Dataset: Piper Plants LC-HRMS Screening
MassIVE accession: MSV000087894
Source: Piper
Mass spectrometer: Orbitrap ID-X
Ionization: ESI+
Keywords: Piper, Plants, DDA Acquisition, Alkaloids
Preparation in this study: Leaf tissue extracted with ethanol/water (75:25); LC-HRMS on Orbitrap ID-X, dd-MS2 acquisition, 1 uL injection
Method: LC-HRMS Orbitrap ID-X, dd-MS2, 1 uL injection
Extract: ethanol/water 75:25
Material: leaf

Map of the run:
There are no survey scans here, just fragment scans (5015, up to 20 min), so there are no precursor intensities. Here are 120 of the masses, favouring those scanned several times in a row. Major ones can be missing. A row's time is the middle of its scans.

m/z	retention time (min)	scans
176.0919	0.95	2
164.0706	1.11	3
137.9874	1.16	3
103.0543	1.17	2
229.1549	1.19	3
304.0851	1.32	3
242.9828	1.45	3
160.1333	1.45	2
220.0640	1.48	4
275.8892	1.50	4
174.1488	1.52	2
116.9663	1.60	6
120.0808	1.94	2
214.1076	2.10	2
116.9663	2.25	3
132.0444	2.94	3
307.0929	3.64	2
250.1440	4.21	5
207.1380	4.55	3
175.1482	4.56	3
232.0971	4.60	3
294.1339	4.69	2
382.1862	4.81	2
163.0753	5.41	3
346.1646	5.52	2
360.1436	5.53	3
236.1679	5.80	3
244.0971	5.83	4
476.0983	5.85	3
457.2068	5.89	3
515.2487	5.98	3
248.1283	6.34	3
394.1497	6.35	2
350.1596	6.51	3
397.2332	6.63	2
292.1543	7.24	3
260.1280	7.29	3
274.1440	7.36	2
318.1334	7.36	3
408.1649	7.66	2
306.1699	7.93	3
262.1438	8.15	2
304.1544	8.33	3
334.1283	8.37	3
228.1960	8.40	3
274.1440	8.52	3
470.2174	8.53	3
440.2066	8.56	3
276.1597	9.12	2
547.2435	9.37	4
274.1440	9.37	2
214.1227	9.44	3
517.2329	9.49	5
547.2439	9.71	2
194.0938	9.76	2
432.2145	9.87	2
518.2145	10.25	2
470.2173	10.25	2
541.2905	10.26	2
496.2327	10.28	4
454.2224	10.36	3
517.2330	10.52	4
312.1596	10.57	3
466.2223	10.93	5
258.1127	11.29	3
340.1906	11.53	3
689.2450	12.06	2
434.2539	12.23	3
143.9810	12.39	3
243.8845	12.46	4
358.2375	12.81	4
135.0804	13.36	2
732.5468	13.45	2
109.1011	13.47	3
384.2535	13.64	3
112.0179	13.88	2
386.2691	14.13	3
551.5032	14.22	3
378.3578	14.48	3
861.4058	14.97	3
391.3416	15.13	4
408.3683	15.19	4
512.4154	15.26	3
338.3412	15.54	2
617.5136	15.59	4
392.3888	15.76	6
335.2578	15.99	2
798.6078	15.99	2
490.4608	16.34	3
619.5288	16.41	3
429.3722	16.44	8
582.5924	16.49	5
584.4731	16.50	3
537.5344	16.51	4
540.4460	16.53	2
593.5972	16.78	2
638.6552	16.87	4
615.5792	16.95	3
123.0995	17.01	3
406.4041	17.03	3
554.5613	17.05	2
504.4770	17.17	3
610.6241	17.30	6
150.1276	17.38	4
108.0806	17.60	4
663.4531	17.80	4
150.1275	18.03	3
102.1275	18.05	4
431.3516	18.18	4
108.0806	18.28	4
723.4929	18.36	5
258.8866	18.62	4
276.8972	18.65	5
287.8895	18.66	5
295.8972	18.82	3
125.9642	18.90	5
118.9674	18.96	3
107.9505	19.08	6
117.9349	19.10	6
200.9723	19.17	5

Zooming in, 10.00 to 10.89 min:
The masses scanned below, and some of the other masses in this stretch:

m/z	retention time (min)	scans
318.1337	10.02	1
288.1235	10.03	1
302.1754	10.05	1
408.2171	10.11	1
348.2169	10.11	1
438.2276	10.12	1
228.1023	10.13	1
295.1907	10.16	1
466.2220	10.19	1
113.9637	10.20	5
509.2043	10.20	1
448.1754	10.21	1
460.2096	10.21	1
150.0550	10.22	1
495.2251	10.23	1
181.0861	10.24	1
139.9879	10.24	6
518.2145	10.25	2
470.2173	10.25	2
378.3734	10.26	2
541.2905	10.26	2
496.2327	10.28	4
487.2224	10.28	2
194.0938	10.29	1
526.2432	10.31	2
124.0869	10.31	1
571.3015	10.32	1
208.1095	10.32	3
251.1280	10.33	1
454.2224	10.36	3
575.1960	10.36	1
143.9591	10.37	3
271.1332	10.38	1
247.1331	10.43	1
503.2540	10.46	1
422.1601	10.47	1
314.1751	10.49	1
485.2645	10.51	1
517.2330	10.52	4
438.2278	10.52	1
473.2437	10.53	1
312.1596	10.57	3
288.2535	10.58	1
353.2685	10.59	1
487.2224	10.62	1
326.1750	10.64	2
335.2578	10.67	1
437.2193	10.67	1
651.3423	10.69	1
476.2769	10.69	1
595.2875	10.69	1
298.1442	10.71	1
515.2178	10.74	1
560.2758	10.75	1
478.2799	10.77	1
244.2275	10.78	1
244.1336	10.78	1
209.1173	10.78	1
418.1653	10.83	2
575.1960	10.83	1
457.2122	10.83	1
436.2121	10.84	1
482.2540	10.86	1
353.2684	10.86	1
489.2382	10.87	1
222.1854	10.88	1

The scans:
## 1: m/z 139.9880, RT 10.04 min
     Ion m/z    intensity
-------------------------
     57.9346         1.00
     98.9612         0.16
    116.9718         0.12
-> Likely inorganic or metal-containing ion.

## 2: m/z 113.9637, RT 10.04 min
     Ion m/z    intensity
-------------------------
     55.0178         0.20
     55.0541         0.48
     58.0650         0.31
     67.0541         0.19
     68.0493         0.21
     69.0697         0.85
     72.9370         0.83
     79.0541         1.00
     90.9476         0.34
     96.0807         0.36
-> Unknown.

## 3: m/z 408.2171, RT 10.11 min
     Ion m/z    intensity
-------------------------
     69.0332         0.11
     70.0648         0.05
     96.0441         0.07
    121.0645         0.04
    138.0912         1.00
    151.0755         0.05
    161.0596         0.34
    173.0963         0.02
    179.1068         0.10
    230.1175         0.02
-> Best ion formula, uncertain: C25H30NO4+.
Assigned peaks: m/z 69.0332 C4H5O+; m/z 70.0648 C4H8N+; m/z 96.0441 C5H6NO+; m/z 138.0912 C8H12NO+; m/z 151.0755 C9H11O2+; m/z 161.0596 C10H9O2+; m/z 179.1068 C11H15O2+

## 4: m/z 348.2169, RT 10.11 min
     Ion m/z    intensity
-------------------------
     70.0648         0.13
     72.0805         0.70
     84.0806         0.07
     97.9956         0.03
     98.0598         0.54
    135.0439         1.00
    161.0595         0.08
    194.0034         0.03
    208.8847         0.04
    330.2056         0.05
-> C20H30NO4+; most likely C20H29NO4 as [M+H]+. No structure assigned. Class: Benzodioxoles.
Assigned peaks: m/z 70.0648 C4H8N+; m/z 72.0805 C4H10N+; m/z 84.0806 C5H10N+; m/z 98.0598 C5H8NO+; m/z 135.0439 C8H7O2+; m/z 161.0595 C10H9O2+ loss of C10H21NO2; m/z 330.2056 C20H28NO3+ loss of H2O

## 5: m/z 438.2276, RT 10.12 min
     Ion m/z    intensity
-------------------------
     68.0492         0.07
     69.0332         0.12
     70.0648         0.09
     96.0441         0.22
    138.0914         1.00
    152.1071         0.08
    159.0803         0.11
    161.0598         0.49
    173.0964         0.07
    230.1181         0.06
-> Best ion formula, uncertain: C26H32NO5+.
Assigned peaks: m/z 68.0492 C4H6N+; m/z 69.0332 C4H5O+; m/z 70.0648 C4H8N+; m/z 96.0441 C5H6NO+; m/z 138.0914 C8H12NO+; m/z 152.1071 C9H14NO+; m/z 159.0803 C11H11O+; m/z 161.0598 C10H9O2+; m/z 173.0964 C12H13O+; m/z 230.1181 C14H16NO2+

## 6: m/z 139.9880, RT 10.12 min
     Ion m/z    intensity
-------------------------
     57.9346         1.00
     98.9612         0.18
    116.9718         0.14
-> Likely inorganic or metal-containing ion.

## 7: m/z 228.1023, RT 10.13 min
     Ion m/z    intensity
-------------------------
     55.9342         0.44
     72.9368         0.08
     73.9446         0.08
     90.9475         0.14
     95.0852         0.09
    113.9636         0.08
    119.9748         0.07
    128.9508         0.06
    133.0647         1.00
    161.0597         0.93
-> Best ion formula, uncertain: C14H14NO2+. This ion alone may not settle the call.
Assigned peaks: m/z 133.0647 C9H9O+ loss of C5H5NO; m/z 161.0597 C10H9O2+ loss of C4H5N

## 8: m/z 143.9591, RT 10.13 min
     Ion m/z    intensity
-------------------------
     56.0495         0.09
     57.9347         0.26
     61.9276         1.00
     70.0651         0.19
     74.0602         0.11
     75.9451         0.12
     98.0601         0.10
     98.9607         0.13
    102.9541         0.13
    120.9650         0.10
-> Likely inorganic or metal-containing ion.

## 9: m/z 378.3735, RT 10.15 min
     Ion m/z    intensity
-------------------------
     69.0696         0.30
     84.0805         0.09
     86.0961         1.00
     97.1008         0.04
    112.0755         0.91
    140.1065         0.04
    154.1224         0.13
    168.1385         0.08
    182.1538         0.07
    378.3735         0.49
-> C25H48NO+; most likely C25H47NO as [M+H]+. No structure assigned.
Assigned peaks: m/z 69.0696 C5H9+; m/z 84.0805 C5H10N+; m/z 86.0961 C5H12N+; m/z 112.0755 C6H10NO+; m/z 154.1224 C9H16NO+; m/z 168.1385 C10H18NO+; m/z 182.1538 C11H20NO+ loss of C14H28; m/z 378.3735 C25H48NO+ precursor

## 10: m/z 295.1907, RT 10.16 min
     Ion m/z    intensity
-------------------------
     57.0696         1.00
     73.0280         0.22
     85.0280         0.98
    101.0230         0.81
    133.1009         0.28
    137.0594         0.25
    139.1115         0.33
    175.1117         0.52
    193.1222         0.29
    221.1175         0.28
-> Composition C17H27O4+; not identified further.
Assigned peaks: m/z 57.0696 C4H9+; m/z 73.0280 C3H5O2+; m/z 85.0280 C4H5O2+; m/z 101.0230 C4H5O3+ loss of C13H22O; m/z 133.1009 C10H13+ loss of C7H14O4; m/z 137.0594 C8H9O2+ loss of C9H18O2; m/z 139.1115 C9H15O+ loss of C8H12O3; m/z 175.1117 C12H15O+ loss of C5H12O3; m/z 193.1222 C12H17O2+ loss of C5H10O2; m/z 221.1175 C13H17O3+ loss of C4H10O

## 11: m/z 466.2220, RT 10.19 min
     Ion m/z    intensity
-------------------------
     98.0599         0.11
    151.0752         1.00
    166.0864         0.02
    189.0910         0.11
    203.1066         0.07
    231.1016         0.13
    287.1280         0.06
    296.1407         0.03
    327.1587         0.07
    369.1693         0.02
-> Best ion formula, uncertain: C27H32NO6+.
Assigned peaks: m/z 98.0599 C5H8NO+; m/z 151.0752 C9H11O2+; m/z 189.0910 C12H13O2+; m/z 203.1066 C13H15O2+; m/z 231.1016 C14H15O3+; m/z 287.1280 C17H19O4+ loss of C10H13NO2; m/z 327.1587 C20H23O4+ loss of C7H9NO2

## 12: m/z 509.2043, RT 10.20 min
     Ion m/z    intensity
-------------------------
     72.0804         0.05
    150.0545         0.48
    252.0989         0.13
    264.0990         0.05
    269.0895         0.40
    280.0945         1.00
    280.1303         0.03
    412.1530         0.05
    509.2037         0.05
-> Best ion formula, uncertain: C29H30N2NaO5+. This ion alone may not settle the call.
Assigned peaks: m/z 72.0804 C4H10N+; m/z 150.0545 C8H8NO2+; m/z 252.0989 C14H15NNaO2+; m/z 264.0990 C15H15NNaO2+; m/z 269.0895 C13H14N2NaO3+; m/z 280.0945 C15H15NNaO3+; m/z 412.1530 C26H22NO4+ loss of C3H8NNaO; m/z 509.2037 C29H30N2NaO5+ precursor

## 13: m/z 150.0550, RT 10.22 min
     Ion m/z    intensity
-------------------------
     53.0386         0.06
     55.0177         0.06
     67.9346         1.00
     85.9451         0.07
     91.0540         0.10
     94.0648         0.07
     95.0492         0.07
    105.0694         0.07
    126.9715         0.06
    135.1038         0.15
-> Composition C8H8NO2+; not identified further. Much of the strong signal is not assigned to this ion.

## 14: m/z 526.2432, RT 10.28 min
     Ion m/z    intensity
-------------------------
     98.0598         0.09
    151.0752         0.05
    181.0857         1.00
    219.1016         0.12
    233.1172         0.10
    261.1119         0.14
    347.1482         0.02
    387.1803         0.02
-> Best ion formula, uncertain: C29H36NO8+.
Assigned peaks: m/z 151.0752 C9H11O2+; m/z 181.0857 C10H13O3+; m/z 219.1016 C13H15O3+; m/z 233.1172 C14H17O3+; m/z 261.1119 C15H17O4+

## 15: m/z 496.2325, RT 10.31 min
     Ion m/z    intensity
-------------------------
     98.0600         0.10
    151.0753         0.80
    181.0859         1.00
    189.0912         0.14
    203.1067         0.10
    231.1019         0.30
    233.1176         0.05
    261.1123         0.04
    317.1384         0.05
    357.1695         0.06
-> Best ion formula, uncertain: C28H34NO7+.
Assigned peaks: m/z 98.0600 C5H8NO+; m/z 151.0753 C9H11O2+; m/z 181.0859 C10H13O3+; m/z 189.0912 C12H13O2+; m/z 203.1067 C13H15O2+; m/z 231.1019 C14H15O3+; m/z 233.1176 C14H17O3+; m/z 317.1384 C18H21O5+ loss of C10H13NO2; m/z 357.1695 C21H25O5+ loss of C7H9NO2

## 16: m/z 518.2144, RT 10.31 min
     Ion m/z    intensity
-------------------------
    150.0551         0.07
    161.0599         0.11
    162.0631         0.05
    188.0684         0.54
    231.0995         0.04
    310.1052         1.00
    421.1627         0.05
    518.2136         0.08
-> Best ion formula, uncertain: C28H33NNaO7+. This ion alone may not settle the call.
Assigned peaks: m/z 150.0551 C8H8NO2+; m/z 161.0599 C10H9O2+; m/z 188.0684 C9H11NNaO2+; m/z 310.1052 C16H17NNaO4+; m/z 518.2136 C28H33NNaO7+ precursor

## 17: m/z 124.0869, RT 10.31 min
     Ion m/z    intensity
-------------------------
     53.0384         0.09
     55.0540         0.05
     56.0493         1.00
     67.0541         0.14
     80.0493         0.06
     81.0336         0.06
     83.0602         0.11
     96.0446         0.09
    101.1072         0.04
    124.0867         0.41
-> Composition C6H10N3+; not identified further.
Candidates for C6H9N3 [M+H]+, with the chance of each: 3,5,6-trimethyl-1,2,4-triazine, Cc1nnc(C)c(C)n1: 32%; 2,4,6-trimethyl-1,3,5-triazine, Cc1nc(C)nc(C)n1: 6%; none of these: 62%
Assigned peaks: m/z 53.0384 C4H5+ loss of C2H5N3; m/z 55.0540 C4H7+ loss of C2H3N3; m/z 56.0493 C3H6N+ loss of C3H4N2; m/z 67.0541 C5H7+ loss of CH3N3; m/z 80.0493 C5H6N+ loss of CH4N2; m/z 83.0602 C4H7N2+ loss of C2H3N; m/z 124.0867 C6H10N3+ precursor

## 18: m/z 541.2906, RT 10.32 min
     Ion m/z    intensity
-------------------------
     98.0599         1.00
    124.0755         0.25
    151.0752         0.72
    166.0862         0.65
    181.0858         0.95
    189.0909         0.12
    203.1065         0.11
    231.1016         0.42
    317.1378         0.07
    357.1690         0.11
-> Best ion formula, uncertain: C30H41N2O7+.
Assigned peaks: m/z 98.0599 C5H8NO+; m/z 124.0755 C7H10NO+; m/z 151.0752 C9H11O2+; m/z 166.0862 C9H12NO2+; m/z 181.0858 C10H13O3+; m/z 189.0909 C12H13O2+; m/z 203.1065 C13H15O2+; m/z 231.1016 C14H15O3+; m/z 317.1378 C18H21O5+; m/z 357.1690 C21H25O5+ loss of C9H16N2O2

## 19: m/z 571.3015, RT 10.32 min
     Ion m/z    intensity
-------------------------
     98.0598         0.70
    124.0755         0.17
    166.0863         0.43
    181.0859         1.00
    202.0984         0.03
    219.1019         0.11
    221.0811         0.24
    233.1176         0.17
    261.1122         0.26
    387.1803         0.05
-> Fragments with one fitting formula: 166.0863 C9H12NO2+, 124.0755 C7H10NO+, 98.0598 C5H8NO+. Candidate ion formulas, none certain: C31H43N2O8+ 0.49.

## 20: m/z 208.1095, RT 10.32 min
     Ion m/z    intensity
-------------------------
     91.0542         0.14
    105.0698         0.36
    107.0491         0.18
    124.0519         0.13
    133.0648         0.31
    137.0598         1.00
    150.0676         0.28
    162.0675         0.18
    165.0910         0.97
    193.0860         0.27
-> [M]+, C12H16O3, c1c(OC)c(C=CC)cc(OC)c1OC, alpha-Asarone [level 2]. Class: Benzenoids > Phenol ethers.
Assigned peaks: m/z 91.0542 C7H7+ benzyl/tropylium; m/z 105.0698 C8H9+ loss of C4H7O3; m/z 107.0491 C7H7O+ loss of C5H9O2; m/z 124.0519 C7H8O2+•; m/z 133.0648 C9H9O+ loss of C3H7O2; m/z 137.0598 C8H9O2+ loss of C4H7O; m/z 150.0676 C9H10O2+•; m/z 162.0675 C10H10O2+•; m/z 165.0910 C10H13O2+ loss of C2H3O; m/z 193.0860 C11H13O3+ loss of CH3

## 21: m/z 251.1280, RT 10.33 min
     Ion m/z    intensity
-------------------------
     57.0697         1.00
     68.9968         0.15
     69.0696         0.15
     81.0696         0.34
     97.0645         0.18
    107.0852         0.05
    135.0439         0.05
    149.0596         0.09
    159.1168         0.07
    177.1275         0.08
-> C14H19O4+; most likely C14H18O4 as [M+H]+. No structure assigned.
Candidates for C14H18O4 [M+H]+, with the chance of each: 3,6-ditert-butylfuro[3,2-b]furan-2,5-dione, CC(C)(C)C1=C2OC(=O)C(C(C)(C)C)=C2OC1=O: 10%; 1,4-ditert-butylfuro[3,4-c]furan-3,6-dione, CC(C)(C)C1=C2C(=O)OC(C(C)(C)C)=C2C(=O)O1: 7%; C=CC1(C)COC(=O)C12OC(C(C)CC)=CC2=O: 6%; none of these: 77%
Assigned peaks: m/z 57.0697 C4H9+ loss of C10H10O4; m/z 68.9968 C3HO2+ loss of C11H18O2; m/z 69.0696 C5H9+ loss of C9H10O4; m/z 81.0696 C6H9+ loss of C8H10O4; m/z 97.0645 C6H9O+ loss of C8H10O3; m/z 107.0852 C8H11+ loss of C6H8O4; m/z 135.0439 C8H7O2+ loss of C6H12O2; m/z 149.0596 C9H9O2+ loss of C5H10O2; m/z 159.1168 C12H15+ loss of C2H4O4; m/z 177.1275 C12H17O+ loss of C2H2O3

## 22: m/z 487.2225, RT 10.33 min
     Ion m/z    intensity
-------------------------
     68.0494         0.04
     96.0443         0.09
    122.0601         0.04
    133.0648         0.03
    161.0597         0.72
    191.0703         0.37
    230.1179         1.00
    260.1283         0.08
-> Best ion formula, uncertain: C29H31N2O5+. A better scan would help confirm this.
Assigned peaks: m/z 96.0443 C5H6NO+; m/z 122.0601 C7H8NO+; m/z 161.0597 C10H9O2+; m/z 191.0703 C11H11O3+; m/z 230.1179 C14H16NO2+; m/z 260.1283 C15H18NO3+

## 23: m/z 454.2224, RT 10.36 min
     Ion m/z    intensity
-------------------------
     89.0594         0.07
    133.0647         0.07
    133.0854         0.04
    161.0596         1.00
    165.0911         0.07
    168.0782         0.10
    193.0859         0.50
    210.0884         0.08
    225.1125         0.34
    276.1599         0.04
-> Composition C26H32NO6+; not identified further.
Assigned peaks: m/z 133.0647 C9H9O+; m/z 161.0596 C10H9O2+; m/z 165.0911 C10H13O2+; m/z 193.0859 C11H13O3+; m/z 225.1125 C12H17O4+

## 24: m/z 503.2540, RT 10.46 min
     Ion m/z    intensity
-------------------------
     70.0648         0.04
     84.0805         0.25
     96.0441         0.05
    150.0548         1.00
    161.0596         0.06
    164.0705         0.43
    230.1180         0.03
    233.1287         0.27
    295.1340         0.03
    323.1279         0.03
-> Candidate ion formulas, none certain: C30H35N2O5+ 0.70. The first would be C30H34N2O5 as [M+H]+. If C30H35N2O5+: peaks explained: 233.1287 C13H17N2O2+, 164.0705 C9H10NO2+, 161.0596 C10H9O2+, 150.0548 C8H8NO2+, 96.0441 C5H6NO+, 84.0805 C5H10N+, 70.0648 C4H8N+.

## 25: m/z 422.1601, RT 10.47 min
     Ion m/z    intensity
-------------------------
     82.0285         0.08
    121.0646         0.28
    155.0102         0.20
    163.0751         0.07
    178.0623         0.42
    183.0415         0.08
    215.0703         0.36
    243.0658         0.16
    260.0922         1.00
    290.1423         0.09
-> Fragments with one fitting formula: 121.0646 C8H9O+, 82.0285 C4H4NO+. Candidate ion formulas, none certain: C19H29NNaO6S+ 0.12.

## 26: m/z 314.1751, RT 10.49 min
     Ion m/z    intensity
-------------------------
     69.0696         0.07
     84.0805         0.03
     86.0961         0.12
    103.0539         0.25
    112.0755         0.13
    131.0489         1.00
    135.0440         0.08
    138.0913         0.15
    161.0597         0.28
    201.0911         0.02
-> Composition C19H24NO3+; not identified further. Class: Benzodioxoles.
Assigned peaks: m/z 69.0696 C5H9+; m/z 86.0961 C5H12N+; m/z 103.0539 C8H7+; m/z 112.0755 C6H10NO+; m/z 131.0489 C9H7O+ loss of C10H17NO2; m/z 135.0440 C8H7O2+ loss of C11H17NO; m/z 138.0913 C8H12NO+ loss of C11H12O2; m/z 161.0597 C10H9O2+ loss of C9H15NO

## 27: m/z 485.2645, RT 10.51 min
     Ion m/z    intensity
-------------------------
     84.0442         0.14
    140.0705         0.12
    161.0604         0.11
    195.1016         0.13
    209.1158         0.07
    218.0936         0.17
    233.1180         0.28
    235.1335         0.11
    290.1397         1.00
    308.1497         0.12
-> Best ion formula, uncertain: C27H37N2O6+.

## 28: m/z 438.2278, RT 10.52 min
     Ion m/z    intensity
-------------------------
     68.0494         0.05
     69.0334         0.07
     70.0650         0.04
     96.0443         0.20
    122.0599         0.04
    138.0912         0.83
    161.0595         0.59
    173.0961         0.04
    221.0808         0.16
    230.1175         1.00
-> Composition C26H32NO5+; not identified further.
Assigned peaks: m/z 68.0494 C4H6N+; m/z 69.0334 C4H5O+; m/z 96.0443 C5H6NO+; m/z 138.0912 C8H12NO+; m/z 161.0595 C10H9O2+; m/z 173.0961 C12H13O+; m/z 221.0808 C12H13O4+; m/z 230.1175 C14H16NO2+

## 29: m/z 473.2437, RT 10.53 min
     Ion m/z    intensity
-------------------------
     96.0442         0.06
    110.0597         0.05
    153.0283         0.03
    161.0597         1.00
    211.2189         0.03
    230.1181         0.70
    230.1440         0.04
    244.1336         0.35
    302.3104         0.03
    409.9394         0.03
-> Fragments with one fitting formula: 110.0597 C6H8NO+, 96.0442 C5H6NO+.

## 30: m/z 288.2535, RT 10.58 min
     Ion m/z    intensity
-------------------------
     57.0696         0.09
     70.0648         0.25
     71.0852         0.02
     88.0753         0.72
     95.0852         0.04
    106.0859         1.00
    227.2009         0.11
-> Level 2: Lauryl diethanolamide | C16H33NO3 | [M+H]+ | CCCCCCCCCCCC(=O)N(CCO)CCO Branching and double-bond position are not determined by this spectrum. Class: Fatty Acyls.
Assigned peaks: m/z 57.0696 C4H9+; m/z 70.0648 C4H8N+; m/z 71.0852 C5H11+; m/z 88.0753 C4H10NO+; m/z 95.0852 C7H11+; m/z 106.0859 C4H12NO2+ loss of C12H22O; m/z 227.2009 C14H27O2+ loss of C2H7NO

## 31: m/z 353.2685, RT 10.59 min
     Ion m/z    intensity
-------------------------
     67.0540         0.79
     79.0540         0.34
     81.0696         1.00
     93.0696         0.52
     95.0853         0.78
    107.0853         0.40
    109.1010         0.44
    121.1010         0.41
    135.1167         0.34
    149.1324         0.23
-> [M+H]+ of MG 18:3, C21H36O4.
Assigned peaks: m/z 67.0540 C5H7+; m/z 79.0540 C6H7+; m/z 81.0696 C6H9+; m/z 93.0696 C7H9+; m/z 95.0853 C7H11+; m/z 107.0853 C8H11+; m/z 109.1010 C8H13+; m/z 121.1010 C9H13+; m/z 135.1167 C10H15+; m/z 149.1324 C11H17+

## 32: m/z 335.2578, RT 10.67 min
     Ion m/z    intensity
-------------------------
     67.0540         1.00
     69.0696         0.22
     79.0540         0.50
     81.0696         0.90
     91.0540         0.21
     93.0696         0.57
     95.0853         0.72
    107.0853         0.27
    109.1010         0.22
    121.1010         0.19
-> Elutes with scan 31, and together they fit one molecule, C21H36O4, as [M+H]+ there and [M+H-H2O]+ here. That would make the ion C21H35O3+.
Assigned peaks: m/z 67.0540 C5H7+; m/z 69.0696 C5H9+; m/z 79.0540 C6H7+; m/z 81.0696 C6H9+; m/z 91.0540 C7H7+; m/z 93.0696 C7H9+; m/z 95.0853 C7H11+; m/z 107.0853 C8H11+; m/z 109.1010 C8H13+; m/z 121.1010 C9H13+

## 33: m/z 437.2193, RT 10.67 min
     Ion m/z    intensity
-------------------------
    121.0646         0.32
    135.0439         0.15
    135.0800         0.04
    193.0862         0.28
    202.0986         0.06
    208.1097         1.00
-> Fragments with one fitting formula: 121.0646 C8H9O+. Candidate ion formulas, none certain: C24H29N4O4+ 0.08.

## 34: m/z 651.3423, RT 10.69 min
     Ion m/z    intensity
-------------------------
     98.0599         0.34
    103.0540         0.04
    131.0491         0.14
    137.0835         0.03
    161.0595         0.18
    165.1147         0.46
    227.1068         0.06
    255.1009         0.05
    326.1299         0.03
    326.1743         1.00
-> Composition C40H47N2O6+; not identified further. Class: Benzodioxoles.
Assigned peaks: m/z 98.0599 C5H8NO+; m/z 131.0491 C9H7O+; m/z 161.0595 C10H9O2+; m/z 165.1147 C10H15NO+•; m/z 227.1068 C15H15O2+; m/z 255.1009 C16H15O3+; m/z 326.1743 C20H24NO3+

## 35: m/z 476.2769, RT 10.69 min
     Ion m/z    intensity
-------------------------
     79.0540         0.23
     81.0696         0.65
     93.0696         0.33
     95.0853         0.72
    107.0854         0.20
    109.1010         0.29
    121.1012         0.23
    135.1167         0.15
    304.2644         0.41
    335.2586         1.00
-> Fragments are those of a lysophosphatidylethanolamine. Mass fits LPE 18:3, C23H42NO7P, as [M+H]+. The chain is known only by its carbons and double bonds.
Assigned peaks: m/z 79.0540 C6H7+; m/z 81.0696 C6H9+; m/z 93.0696 C7H9+; m/z 95.0853 C7H11+; m/z 107.0854 C8H11+; m/z 109.1010 C8H13+; m/z 121.1012 C9H13+; m/z 135.1167 C10H15+; m/z 335.2586 C21H35O3+ loss of C2H8NO4P

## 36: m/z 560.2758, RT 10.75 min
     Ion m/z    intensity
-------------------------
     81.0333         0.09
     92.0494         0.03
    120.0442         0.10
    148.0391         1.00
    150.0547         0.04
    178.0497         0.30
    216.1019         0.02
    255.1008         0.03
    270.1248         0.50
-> Fragments with one fitting formula: 81.0333 C5H5O+. Candidate ion formulas, none certain: C32H38N3O6+ 0.31.

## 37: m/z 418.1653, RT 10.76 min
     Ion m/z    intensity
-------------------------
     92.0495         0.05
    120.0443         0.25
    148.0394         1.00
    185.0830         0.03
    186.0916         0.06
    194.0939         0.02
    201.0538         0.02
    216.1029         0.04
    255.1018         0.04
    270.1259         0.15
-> Candidate ion formulas, none certain: C22H25FNO6+ 0.11.

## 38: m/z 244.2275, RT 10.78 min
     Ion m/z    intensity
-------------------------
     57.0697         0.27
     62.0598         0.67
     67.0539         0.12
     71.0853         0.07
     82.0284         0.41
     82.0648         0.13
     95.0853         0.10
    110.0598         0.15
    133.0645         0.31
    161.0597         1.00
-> Lipid: NAE 12:0 (C14H29NO2, [M+H]+). Branching and the place of the chain on the backbone are not determined.
Assigned peaks: m/z 57.0697 C4H9+ loss of C10H21NO2; m/z 62.0598 C2H8NO+ loss of C12H22O; m/z 67.0539 C5H7+; m/z 71.0853 C5H11+ loss of C9H19NO2; m/z 82.0648 C5H8N+; m/z 95.0853 C7H11+

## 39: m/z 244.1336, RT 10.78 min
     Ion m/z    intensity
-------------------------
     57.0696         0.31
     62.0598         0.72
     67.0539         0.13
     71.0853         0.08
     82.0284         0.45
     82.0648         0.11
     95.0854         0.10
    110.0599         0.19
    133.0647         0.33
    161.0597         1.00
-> C15H18NO2+; most likely C15H17NO2 as [M+H]+. No structure assigned. Class: Cinnamic acids and derivatives.
Candidates for C15H17NO2 [M+H]+, with the chance of each: N-ethyl-3-(4-methoxyphenyl)-N-prop-2-ynylprop-2-enamide, C#CCN(CC)C(=O)C=Cc1ccc(OC)cc1: 18%; COc1ccc(C=CC(=O)N2C=CCCC2)cc1 (in silico): 4%; none of these: 78%
Assigned peaks: m/z 57.0696 C4H9+ loss of C11H9NO2; m/z 62.0598 C2H8NO+ loss of C13H10O; m/z 67.0539 C5H7+ loss of C10H11NO2; m/z 71.0853 C5H11+ loss of C10H7NO2; m/z 82.0284 C4H4NO+ loss of C11H14O; m/z 82.0648 C5H8N+ loss of C10H10O2; m/z 95.0854 C7H11+ loss of C8H7NO2; m/z 110.0599 C6H8NO+ loss of C9H10O; m/z 133.0647 C9H9O+ loss of C6H9NO; m/z 161.0597 C10H9O2+ loss of C5H9N

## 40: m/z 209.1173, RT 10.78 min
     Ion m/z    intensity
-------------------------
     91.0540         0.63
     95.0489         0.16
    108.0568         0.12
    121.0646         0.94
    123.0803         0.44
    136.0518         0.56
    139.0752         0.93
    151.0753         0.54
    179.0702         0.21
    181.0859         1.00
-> Composition C12H17O3+; not identified further.
Assigned peaks: m/z 91.0540 C7H7+ loss of C5H10O3; m/z 95.0489 C6H7O+ loss of C6H10O2; m/z 108.0568 C7H8O+•; m/z 121.0646 C8H9O+ loss of C4H8O2; m/z 123.0803 C8H11O+ loss of C4H6O2; m/z 136.0518 C8H8O2+•; m/z 139.0752 C8H11O2+ loss of C4H6O; m/z 151.0753 C9H11O2+ loss of C3H6O; m/z 179.0702 C10H11O3+ loss of C2H6; m/z 181.0859 C10H13O3+ loss of C2H4

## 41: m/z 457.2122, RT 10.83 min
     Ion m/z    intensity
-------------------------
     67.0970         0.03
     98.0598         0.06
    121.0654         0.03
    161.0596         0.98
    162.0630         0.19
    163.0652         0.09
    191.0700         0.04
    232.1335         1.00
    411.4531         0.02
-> Candidate ion formulas, none certain: C28H29N2O4+ 0.64. The first would be C28H28N2O4 as [M+H]+. If C28H29N2O4+: fragment formulas: 232.1335 C14H18NO2+, 191.0700 C11H11O3+, 161.0596 C10H9O2+, 98.0598 C5H8NO+.

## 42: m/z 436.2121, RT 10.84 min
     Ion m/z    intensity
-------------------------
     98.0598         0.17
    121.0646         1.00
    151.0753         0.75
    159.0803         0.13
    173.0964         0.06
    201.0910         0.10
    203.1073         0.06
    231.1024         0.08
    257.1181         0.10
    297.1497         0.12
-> Composition C26H30NO5+; not identified further.
Assigned peaks: m/z 98.0598 C5H8NO+; m/z 121.0646 C8H9O+; m/z 151.0753 C9H11O2+; m/z 159.0803 C11H11O+; m/z 173.0964 C12H13O+; m/z 201.0910 C13H13O2+; m/z 203.1073 C13H15O2+; m/z 297.1497 C22H19N+•

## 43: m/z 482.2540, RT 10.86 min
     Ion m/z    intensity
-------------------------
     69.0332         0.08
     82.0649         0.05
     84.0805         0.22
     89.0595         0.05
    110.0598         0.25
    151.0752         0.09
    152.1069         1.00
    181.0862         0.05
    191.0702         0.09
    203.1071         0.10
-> Best ion formula, uncertain: C28H36NO6+.
Assigned peaks: m/z 69.0332 C4H5O+; m/z 82.0649 C5H8N+; m/z 84.0805 C5H10N+; m/z 110.0598 C6H8NO+; m/z 151.0752 C9H11O2+; m/z 152.1069 C9H14NO+; m/z 181.0862 C10H13O3+; m/z 191.0702 C11H11O3+; m/z 203.1071 C13H15O2+

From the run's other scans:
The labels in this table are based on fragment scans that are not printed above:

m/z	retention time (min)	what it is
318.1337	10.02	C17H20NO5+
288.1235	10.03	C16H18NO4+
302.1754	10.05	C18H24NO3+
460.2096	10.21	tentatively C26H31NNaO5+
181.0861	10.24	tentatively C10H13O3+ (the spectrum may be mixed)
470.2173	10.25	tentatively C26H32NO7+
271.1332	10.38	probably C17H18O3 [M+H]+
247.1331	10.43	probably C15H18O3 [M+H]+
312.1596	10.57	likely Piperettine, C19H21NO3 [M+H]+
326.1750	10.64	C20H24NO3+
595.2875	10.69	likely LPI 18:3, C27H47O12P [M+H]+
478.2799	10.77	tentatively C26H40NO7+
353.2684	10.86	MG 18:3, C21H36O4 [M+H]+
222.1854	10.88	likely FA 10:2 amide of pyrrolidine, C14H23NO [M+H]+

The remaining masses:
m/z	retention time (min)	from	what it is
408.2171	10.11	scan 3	tentatively C25H30NO4+
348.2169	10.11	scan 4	probably C20H29NO4 [M+H]+
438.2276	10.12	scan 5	tentatively C26H32NO5+
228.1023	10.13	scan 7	tentatively C14H14NO2+
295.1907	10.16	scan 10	C17H27O4+
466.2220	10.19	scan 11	tentatively C27H32NO6+
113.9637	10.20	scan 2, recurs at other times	unknown (perhaps background, or a peak's tail)
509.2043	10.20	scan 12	tentatively C29H30N2NaO5+
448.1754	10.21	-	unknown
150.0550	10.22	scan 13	probably C8H8NO2+ (the spectrum may be mixed)
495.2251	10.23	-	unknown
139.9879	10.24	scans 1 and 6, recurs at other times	probably an inorganic or metal-containing ion (perhaps background, or a peak's tail)
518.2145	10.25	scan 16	tentatively C28H33NNaO7+
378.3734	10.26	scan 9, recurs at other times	probably C25H47NO [M+H]+ (perhaps background, or a peak's tail)
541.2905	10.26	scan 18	tentatively C30H41N2O7+
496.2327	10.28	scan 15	tentatively C28H34NO7+
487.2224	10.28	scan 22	tentatively C29H31N2O5+
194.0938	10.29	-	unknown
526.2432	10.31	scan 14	tentatively C29H36NO8+
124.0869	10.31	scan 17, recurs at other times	C6H10N3+ (perhaps background, or a peak's tail)
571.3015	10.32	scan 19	unknown
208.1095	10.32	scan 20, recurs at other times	putatively alpha-Asarone, C12H16O3 [M]+ (perhaps background, or a peak's tail)
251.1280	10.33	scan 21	probably C14H18O4 [M+H]+
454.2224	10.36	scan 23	C26H32NO6+
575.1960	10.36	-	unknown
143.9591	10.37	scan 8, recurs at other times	probably an inorganic or metal-containing ion (perhaps background, or a peak's tail)
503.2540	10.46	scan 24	unknown
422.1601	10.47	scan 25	unknown
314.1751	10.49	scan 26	C19H24NO3+
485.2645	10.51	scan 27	tentatively C27H37N2O6+
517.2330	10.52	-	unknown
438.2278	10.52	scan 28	C26H32NO5+
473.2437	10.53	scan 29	unknown
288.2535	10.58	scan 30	putatively Lauryl diethanolamide or an isomer, C16H33NO3 [M+H]+, usually a lab contaminant
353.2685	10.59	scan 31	MG 18:3, C21H36O4 [M+H]+
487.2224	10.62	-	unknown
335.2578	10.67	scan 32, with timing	probably [M+H-H2O]+ of the molecule that gives 353.2685 (MG 18:3)
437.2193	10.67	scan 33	unknown
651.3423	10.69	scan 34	C40H47N2O6+
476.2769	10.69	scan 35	LPE 18:3, C23H42NO7P [M+H]+
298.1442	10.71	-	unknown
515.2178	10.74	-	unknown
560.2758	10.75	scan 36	unknown
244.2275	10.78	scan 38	NAE 12:0, C14H29NO2 [M+H]+
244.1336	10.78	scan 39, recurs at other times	probably C15H17NO2 [M+H]+ (perhaps background, or a peak's tail)
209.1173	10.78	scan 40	C12H17O3+
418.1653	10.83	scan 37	unknown
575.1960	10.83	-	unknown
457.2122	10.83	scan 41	unknown
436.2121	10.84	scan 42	C26H30NO5+
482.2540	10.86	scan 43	tentatively C28H36NO6+
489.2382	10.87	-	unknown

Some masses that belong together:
- At 10.59 min, 2 masses probably come from one molecule, MG 18:3 (C21H36O4): 353.2685 [M+H]+ and 335.2578 [M+H-H2O]+.